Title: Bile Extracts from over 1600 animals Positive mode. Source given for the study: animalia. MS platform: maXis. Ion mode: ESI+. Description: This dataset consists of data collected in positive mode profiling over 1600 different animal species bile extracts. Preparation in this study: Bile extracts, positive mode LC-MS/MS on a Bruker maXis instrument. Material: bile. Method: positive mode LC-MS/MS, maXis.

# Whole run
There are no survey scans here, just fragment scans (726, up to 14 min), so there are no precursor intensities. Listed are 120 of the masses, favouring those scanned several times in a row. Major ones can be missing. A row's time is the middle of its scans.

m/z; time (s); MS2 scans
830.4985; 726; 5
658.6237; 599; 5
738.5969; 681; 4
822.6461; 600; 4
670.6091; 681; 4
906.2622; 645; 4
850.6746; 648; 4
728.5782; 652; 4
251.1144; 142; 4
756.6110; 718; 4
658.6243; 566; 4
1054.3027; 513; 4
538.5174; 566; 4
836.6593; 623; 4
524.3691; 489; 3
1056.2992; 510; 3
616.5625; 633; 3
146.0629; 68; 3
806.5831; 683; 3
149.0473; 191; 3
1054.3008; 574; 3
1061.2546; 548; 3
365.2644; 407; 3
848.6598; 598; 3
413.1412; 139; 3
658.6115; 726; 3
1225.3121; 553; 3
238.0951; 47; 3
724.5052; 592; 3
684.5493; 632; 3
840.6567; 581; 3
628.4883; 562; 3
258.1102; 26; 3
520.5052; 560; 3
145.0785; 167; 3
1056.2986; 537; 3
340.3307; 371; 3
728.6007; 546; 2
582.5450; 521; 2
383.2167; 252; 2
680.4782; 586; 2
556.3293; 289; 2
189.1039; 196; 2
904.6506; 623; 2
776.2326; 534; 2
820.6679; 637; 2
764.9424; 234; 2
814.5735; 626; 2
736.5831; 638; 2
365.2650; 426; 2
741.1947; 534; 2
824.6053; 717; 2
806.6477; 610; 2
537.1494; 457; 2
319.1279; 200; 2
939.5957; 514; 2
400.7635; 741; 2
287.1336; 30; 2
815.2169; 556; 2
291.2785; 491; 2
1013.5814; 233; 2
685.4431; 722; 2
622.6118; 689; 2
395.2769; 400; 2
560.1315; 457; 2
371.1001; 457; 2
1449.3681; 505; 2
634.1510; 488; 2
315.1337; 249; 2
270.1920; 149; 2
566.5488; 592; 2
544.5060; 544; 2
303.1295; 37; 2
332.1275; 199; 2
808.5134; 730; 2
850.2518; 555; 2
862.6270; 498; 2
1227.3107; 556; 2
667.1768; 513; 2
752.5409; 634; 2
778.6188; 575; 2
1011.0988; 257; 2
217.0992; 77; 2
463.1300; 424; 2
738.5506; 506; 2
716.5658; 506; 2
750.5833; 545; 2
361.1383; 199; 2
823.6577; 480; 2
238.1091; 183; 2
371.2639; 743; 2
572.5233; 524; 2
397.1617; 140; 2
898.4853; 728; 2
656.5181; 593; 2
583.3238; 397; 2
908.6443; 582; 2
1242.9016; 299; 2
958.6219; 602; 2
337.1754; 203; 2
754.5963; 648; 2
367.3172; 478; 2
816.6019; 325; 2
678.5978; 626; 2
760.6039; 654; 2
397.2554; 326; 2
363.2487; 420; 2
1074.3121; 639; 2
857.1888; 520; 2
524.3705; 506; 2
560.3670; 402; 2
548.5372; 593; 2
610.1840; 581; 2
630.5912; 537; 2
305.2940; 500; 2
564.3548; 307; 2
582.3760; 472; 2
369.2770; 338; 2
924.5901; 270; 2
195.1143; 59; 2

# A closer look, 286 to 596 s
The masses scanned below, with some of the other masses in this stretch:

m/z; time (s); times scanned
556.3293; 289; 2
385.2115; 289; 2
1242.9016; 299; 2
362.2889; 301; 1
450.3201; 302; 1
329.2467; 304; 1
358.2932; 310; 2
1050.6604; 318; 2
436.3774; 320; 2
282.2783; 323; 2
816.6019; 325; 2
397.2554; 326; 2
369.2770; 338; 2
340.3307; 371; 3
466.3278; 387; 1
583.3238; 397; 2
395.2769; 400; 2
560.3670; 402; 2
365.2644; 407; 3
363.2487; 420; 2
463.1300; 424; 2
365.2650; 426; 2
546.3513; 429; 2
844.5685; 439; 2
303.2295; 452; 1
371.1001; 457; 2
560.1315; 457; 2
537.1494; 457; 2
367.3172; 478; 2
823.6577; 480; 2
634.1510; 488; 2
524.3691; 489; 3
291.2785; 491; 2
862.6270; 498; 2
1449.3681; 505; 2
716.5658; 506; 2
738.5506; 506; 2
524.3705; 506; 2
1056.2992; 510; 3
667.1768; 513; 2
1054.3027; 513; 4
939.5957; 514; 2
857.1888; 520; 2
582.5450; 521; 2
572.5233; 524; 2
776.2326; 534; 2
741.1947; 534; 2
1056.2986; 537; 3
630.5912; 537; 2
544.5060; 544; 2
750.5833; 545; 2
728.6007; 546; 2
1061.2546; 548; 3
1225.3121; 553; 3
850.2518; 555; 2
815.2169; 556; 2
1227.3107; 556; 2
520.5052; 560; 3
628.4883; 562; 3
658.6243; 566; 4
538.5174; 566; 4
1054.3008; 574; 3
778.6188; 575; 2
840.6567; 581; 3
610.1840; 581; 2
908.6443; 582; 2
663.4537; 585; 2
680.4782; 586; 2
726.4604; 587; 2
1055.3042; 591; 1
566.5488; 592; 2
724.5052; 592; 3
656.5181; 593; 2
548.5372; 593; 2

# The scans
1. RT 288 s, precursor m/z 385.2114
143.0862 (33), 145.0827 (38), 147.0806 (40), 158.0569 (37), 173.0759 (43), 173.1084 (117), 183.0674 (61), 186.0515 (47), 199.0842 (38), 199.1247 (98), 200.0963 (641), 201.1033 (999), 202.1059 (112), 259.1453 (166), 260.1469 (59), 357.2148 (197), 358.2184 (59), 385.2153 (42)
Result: Ion formula probably C22H29N2O4+.
Peak assignments:
- 173.1084 C11H13N2+
- 201.1033 C12H13N2O+
- 259.1453 C15H19N2O2+
- 385.2153 C22H29N2O4+ precursor

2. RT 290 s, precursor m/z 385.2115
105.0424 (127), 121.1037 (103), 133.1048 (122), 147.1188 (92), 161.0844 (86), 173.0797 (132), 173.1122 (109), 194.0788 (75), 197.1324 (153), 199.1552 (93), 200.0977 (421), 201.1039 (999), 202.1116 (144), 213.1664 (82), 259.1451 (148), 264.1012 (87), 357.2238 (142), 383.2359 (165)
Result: Ion formula probably C22H29N2O4+.

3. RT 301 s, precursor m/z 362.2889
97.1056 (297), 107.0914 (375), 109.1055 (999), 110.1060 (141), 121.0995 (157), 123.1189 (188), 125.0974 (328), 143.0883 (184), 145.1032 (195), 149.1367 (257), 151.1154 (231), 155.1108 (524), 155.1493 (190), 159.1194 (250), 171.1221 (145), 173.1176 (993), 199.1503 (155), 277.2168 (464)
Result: Ion formula C19H40NO5+; adduct and structure open. Much of the strong signal is not assigned to this ion.

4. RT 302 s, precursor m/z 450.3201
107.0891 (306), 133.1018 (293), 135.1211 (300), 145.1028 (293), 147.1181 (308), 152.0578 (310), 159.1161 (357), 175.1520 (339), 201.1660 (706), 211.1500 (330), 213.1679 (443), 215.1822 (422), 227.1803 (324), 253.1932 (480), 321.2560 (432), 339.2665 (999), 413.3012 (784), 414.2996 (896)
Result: Ion formula C26H44NO5+; adduct and structure open. This scan alone may not settle the call. Much of the strong signal is not assigned to this ion.

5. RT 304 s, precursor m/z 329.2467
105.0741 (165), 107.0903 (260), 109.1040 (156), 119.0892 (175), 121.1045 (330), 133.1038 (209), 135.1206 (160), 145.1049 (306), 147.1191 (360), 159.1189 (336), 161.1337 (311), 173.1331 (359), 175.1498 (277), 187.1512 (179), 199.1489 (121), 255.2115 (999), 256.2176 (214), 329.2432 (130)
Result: Ion formula C22H33O2+; adduct and structure open. This scan alone may not settle the call. Much of the strong signal is not assigned to this ion.

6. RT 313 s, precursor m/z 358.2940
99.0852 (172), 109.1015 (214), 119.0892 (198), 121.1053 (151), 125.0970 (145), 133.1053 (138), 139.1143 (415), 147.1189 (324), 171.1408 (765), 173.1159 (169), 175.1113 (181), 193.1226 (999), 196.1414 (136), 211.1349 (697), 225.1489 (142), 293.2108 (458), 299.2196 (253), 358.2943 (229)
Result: Ion formula probably C20H40NO4+. Much of the strong signal is not assigned to this ion.

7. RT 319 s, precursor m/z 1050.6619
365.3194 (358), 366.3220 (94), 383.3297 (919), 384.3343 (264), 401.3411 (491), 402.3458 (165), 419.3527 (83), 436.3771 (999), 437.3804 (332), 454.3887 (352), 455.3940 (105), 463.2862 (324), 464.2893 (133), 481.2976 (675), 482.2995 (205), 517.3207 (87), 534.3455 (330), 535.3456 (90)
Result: Ion C54H100NO14S2+, likely [2M+NH4]+ of C27H48O7S; structure open. Class: Steroids and steroid derivatives. Another ion of the same compound would help confirm this.
Peak assignments:
- 365.3194 C27H41+
- 383.3297 C27H43O+
- 401.3411 C27H45O2+
- 419.3527 C27H47O3+
- 436.3771 C27H50NO3+
- 454.3887 C27H52NO4+

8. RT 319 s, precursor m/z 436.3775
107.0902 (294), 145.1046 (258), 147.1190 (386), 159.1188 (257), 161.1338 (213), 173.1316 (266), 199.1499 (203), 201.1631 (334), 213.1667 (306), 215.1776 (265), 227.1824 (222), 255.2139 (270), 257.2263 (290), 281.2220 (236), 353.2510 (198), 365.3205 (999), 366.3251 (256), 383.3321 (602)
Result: Ion C27H50NO3+, likely [M+NH4]+ of C27H46O3; structure open. Much of the strong signal is not assigned to this ion.

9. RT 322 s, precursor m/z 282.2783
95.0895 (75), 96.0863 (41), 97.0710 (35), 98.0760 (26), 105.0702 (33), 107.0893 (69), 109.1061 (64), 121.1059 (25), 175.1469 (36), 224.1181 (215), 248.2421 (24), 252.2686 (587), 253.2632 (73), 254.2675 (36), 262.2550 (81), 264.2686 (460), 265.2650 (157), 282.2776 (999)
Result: Ion C18H36NO+, likely [M+H]+ of C18H35NO; structure open. This scan alone may not settle the call.
Peak assignments:
- 105.0702 C8H9+
- 252.2686 C17H34N+ loss of CH2O
- 264.2686 C18H34N+ loss of H2O
- 282.2776 C18H36NO+ precursor

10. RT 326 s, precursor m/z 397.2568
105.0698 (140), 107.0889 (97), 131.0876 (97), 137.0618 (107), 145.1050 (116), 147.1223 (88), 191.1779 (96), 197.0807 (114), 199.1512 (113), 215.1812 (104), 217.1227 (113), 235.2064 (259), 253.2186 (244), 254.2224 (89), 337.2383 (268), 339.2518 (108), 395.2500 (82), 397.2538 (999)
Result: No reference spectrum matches. No confident formula. Mass differences fit C2H4O2 to 337.2383, C6H10O5 to 235.2064. Low-mass fragments fit 105.0698 C8H9+.

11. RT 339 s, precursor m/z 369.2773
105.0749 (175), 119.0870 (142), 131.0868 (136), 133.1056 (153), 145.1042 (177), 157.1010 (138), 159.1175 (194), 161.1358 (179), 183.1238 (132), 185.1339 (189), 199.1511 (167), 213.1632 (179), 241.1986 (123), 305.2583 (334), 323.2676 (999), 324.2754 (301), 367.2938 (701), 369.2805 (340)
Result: Ion formula C25H37O2+; adduct and structure open. May be an in-source fragment. Much of the strong signal is not assigned to this ion.

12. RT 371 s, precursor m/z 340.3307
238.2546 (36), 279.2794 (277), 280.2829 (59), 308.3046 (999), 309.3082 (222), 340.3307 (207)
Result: Ion formula probably C20H42N3O+.
Peak assignments:
- 279.2794 C18H35N2+ loss of C2H7NO
- 308.3046 C19H38N3+ loss of CH4O
- 340.3307 C20H42N3O+ precursor

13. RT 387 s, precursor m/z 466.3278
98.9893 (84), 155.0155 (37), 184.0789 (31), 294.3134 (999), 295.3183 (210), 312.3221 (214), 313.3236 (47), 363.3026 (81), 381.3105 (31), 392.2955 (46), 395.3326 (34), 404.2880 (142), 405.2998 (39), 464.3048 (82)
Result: Ion formula C23H49NO6P+; adduct and structure open. This scan alone may not settle the call.

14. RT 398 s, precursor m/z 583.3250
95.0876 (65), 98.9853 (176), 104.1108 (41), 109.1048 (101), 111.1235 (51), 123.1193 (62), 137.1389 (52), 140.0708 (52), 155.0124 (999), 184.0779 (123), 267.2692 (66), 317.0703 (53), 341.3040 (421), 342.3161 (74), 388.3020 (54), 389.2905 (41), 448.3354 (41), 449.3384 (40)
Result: Probably LPI 18:0, C27H53O12P, as [M+H-H2O]+. This scan alone may not settle the call.
Peak assignments:
- 98.9853 H4O4P+
- 267.2692 C18H35O+
- 341.3040 C21H41O3+
- 389.2905 C21H41O6+
- 449.3384 C24H50O5P+

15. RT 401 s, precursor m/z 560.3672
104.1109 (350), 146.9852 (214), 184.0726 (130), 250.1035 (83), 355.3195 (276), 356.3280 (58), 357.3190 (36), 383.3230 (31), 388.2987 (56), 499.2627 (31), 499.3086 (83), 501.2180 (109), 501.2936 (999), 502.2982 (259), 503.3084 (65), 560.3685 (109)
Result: Ion C27H56NNaO7P+, likely [M+Na]+ of C27H56NO7P; structure open. Class: Glycerophospholipids.
Peak assignments:
- 146.9852 C4H4O4P+
- 355.3195 C22H43O3+
- 388.2987 C21H43NO3P+
- 501.2936 C24H47NaO7P+ loss of C3H9N
- 503.3084 C24H49NaO7P+ loss of C3H7N
- 560.3685 C27H56NNaO7P+ precursor

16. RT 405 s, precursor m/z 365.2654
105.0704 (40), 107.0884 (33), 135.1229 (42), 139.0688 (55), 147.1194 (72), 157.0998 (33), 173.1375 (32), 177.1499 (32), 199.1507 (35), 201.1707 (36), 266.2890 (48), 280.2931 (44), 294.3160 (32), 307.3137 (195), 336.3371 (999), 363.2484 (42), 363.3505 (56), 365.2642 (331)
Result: Ion formula probably C20H38NaO4+. Another ion of the same compound would help confirm this. Much of the strong signal is not assigned to this ion.

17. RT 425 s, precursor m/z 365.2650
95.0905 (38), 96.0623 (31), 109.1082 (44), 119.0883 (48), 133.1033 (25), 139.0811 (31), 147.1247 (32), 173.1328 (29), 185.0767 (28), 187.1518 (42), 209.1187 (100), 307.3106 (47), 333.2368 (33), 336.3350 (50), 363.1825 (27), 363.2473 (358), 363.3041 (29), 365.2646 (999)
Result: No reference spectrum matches. No confident formula. Low-mass fragments fit 147.1247 C5H15N4O+.

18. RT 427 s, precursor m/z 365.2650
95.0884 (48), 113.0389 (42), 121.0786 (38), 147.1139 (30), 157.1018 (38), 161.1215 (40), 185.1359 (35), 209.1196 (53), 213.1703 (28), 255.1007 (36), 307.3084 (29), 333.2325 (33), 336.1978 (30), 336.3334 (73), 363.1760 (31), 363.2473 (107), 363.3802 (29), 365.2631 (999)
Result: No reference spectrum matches. No confident formula. Low-mass fragments fit 157.1018 C12H13+, 113.0389 C9H5+.

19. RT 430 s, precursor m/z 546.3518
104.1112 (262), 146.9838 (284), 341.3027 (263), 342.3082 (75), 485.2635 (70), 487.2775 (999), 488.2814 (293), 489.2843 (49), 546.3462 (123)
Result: Tentatively the lipid LPC 18:0 (C26H54NO7P, [M+Na]+). This scan alone may not settle the call.
Peak assignments:
- 146.9838 C4H4O4P+
- 487.2775 C23H45NaO7P+ loss of C3H9N

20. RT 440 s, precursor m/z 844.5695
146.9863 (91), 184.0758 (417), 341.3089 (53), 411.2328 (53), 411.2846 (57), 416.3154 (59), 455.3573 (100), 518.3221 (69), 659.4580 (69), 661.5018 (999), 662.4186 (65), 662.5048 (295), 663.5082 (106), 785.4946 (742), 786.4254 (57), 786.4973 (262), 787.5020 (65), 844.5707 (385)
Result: Ion formula probably C45H83NO11P+. This scan alone may not settle the call.
Peak assignments:
- 184.0758 C12H10NO+
- 411.2328 C29H31O2+
- 416.3154 C26H42NO3+
- 661.5018 C40H69O7+
- 785.4946 C42H74O11P+ loss of C3H9N
- 844.5707 C45H83NO11P+ precursor

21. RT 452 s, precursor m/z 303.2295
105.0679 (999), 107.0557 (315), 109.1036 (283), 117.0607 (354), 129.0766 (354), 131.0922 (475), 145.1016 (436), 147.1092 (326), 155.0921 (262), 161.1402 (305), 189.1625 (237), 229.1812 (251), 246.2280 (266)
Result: Ion formula probably C18H32NaO2+. Another ion of the same compound would help confirm this. Much of the strong signal is not assigned to this ion.

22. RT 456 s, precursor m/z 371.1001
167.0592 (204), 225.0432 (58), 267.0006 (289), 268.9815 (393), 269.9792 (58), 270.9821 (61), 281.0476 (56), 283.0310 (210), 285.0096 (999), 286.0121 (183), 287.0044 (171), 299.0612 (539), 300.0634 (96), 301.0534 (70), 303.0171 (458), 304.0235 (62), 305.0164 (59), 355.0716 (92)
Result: Likely siloxane background ion.

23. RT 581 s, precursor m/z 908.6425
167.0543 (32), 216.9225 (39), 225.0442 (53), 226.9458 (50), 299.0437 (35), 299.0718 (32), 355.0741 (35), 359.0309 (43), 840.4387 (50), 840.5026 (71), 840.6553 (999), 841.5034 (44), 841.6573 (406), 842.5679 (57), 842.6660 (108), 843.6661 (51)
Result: Ion formula probably C49H91NNaO12+. Another ion of the same compound would help confirm this.

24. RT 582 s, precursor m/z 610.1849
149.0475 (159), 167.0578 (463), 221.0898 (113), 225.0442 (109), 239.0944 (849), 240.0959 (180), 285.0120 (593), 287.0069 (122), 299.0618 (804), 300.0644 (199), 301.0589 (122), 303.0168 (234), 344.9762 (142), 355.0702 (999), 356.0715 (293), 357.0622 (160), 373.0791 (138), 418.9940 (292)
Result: Likely siloxane background ion.

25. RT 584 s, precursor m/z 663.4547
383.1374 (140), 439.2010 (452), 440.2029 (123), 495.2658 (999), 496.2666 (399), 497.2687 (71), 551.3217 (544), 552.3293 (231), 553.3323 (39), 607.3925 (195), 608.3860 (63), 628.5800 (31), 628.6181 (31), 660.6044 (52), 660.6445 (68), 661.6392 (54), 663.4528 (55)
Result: Ion formula C42H64O4P+; adduct and structure open. This scan alone may not settle the call.
Peak assignments:
- 439.2010 C26H32O4P+
- 495.2658 C30H40O4P+
- 607.3925 C38H56O4P+ loss of C4H8
- 663.4528 C42H64O4P+ precursor

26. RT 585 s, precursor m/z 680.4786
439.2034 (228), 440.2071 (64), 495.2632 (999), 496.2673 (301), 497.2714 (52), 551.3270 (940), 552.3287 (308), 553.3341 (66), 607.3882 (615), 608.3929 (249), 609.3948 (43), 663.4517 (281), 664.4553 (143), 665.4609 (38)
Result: Ion formula probably C42H67NO4P+. Class: Organic phosphoric acids and derivatives.
Peak assignments:
- 439.2034 C26H32O4P+
- 551.3270 C34H48O4P+
- 607.3882 C38H56O4P+ loss of C4H11N
- 663.4517 C42H64O4P+ loss of NH3

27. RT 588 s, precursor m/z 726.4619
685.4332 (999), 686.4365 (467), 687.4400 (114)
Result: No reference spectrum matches. Tentative formulas, best first: C35H68NO14+, score 0.36.

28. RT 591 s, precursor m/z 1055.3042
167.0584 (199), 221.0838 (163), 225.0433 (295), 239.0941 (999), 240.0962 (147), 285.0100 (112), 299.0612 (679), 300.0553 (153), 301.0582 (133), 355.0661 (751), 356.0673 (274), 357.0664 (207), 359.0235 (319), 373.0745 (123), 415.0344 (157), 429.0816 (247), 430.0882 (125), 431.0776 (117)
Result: Likely siloxane background ion.

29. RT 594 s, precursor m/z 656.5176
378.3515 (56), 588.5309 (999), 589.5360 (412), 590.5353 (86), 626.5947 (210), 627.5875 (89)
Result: Likely inorganic or metal-containing ion.

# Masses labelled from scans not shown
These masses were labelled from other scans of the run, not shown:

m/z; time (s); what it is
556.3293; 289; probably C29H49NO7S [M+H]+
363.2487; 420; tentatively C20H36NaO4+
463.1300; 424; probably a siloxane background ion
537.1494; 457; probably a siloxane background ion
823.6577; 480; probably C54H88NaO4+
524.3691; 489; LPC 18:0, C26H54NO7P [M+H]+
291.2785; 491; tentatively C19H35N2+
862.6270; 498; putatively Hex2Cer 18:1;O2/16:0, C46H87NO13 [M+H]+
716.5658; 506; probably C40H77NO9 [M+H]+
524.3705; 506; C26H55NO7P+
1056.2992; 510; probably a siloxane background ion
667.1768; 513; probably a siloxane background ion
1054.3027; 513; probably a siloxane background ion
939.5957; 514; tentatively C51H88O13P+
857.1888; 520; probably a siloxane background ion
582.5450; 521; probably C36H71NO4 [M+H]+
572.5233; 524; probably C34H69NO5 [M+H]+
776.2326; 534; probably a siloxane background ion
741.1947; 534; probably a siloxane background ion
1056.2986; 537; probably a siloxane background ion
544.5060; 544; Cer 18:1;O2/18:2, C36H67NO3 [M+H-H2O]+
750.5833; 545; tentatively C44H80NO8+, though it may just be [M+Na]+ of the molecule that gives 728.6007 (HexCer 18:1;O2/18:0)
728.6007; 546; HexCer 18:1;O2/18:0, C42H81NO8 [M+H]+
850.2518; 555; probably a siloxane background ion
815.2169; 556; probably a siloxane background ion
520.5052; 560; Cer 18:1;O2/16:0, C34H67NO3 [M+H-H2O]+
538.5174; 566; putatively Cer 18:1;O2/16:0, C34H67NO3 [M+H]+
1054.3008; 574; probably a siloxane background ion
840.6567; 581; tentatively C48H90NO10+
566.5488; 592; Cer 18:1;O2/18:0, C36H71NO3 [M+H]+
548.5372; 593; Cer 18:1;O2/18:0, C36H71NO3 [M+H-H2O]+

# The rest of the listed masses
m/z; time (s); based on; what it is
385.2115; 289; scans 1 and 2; tentatively C22H29N2O4+
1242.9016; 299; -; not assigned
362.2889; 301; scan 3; probably C19H40NO5+ (the spectrum may be mixed)
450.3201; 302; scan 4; probably C26H44NO5+ (the spectrum may be mixed)
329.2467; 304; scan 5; probably C22H33O2+ (the spectrum may be mixed)
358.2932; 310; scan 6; tentatively C20H40NO4+ (the spectrum may be mixed)
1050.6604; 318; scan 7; probably C27H48O7S [2M+NH4]+
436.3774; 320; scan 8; probably C27H46O3 [M+NH4]+ (the spectrum may be mixed)
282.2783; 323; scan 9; probably C18H35NO [M+H]+
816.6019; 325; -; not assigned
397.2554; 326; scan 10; not assigned
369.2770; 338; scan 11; probably C25H37O2+ (the spectrum may be mixed)
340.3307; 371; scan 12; tentatively C20H42N3O+
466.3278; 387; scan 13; probably C23H49NO6P+
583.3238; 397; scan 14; likely LPI 18:0, C27H53O12P [M+H-H2O]+
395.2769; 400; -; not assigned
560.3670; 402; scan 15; probably C27H56NO7P [M+Na]+
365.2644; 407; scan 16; tentatively C20H38NaO4+ (the spectrum may be mixed)
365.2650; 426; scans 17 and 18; not assigned
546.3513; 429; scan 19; tentatively LPC 18:0, C26H54NO7P [M+Na]+
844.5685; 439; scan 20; tentatively C45H83NO11P+
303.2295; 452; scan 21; tentatively C18H32NaO2+ (the spectrum may be mixed)
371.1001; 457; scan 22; probably a siloxane background ion
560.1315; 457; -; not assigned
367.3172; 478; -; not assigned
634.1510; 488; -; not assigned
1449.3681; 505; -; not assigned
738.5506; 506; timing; probably [M+Na]+ of the molecule that gives 716.5658 (C40H77NO9)
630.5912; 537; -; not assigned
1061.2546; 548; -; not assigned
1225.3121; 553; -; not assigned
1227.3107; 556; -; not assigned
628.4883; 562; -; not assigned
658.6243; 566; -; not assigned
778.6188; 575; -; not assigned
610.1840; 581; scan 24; probably a siloxane background ion
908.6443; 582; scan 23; tentatively C49H91NNaO12+
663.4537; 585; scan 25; probably C42H64O4P+
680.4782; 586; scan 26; tentatively C42H67NO4P+
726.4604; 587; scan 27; not assigned
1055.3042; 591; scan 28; probably a siloxane background ion
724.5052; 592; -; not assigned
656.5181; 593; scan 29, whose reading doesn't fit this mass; not assigned

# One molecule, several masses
- At 506 s, 2 masses probably come from one molecule, C40H77NO9: 716.5658 [M+H]+ and 738.5506 [M+Na]+.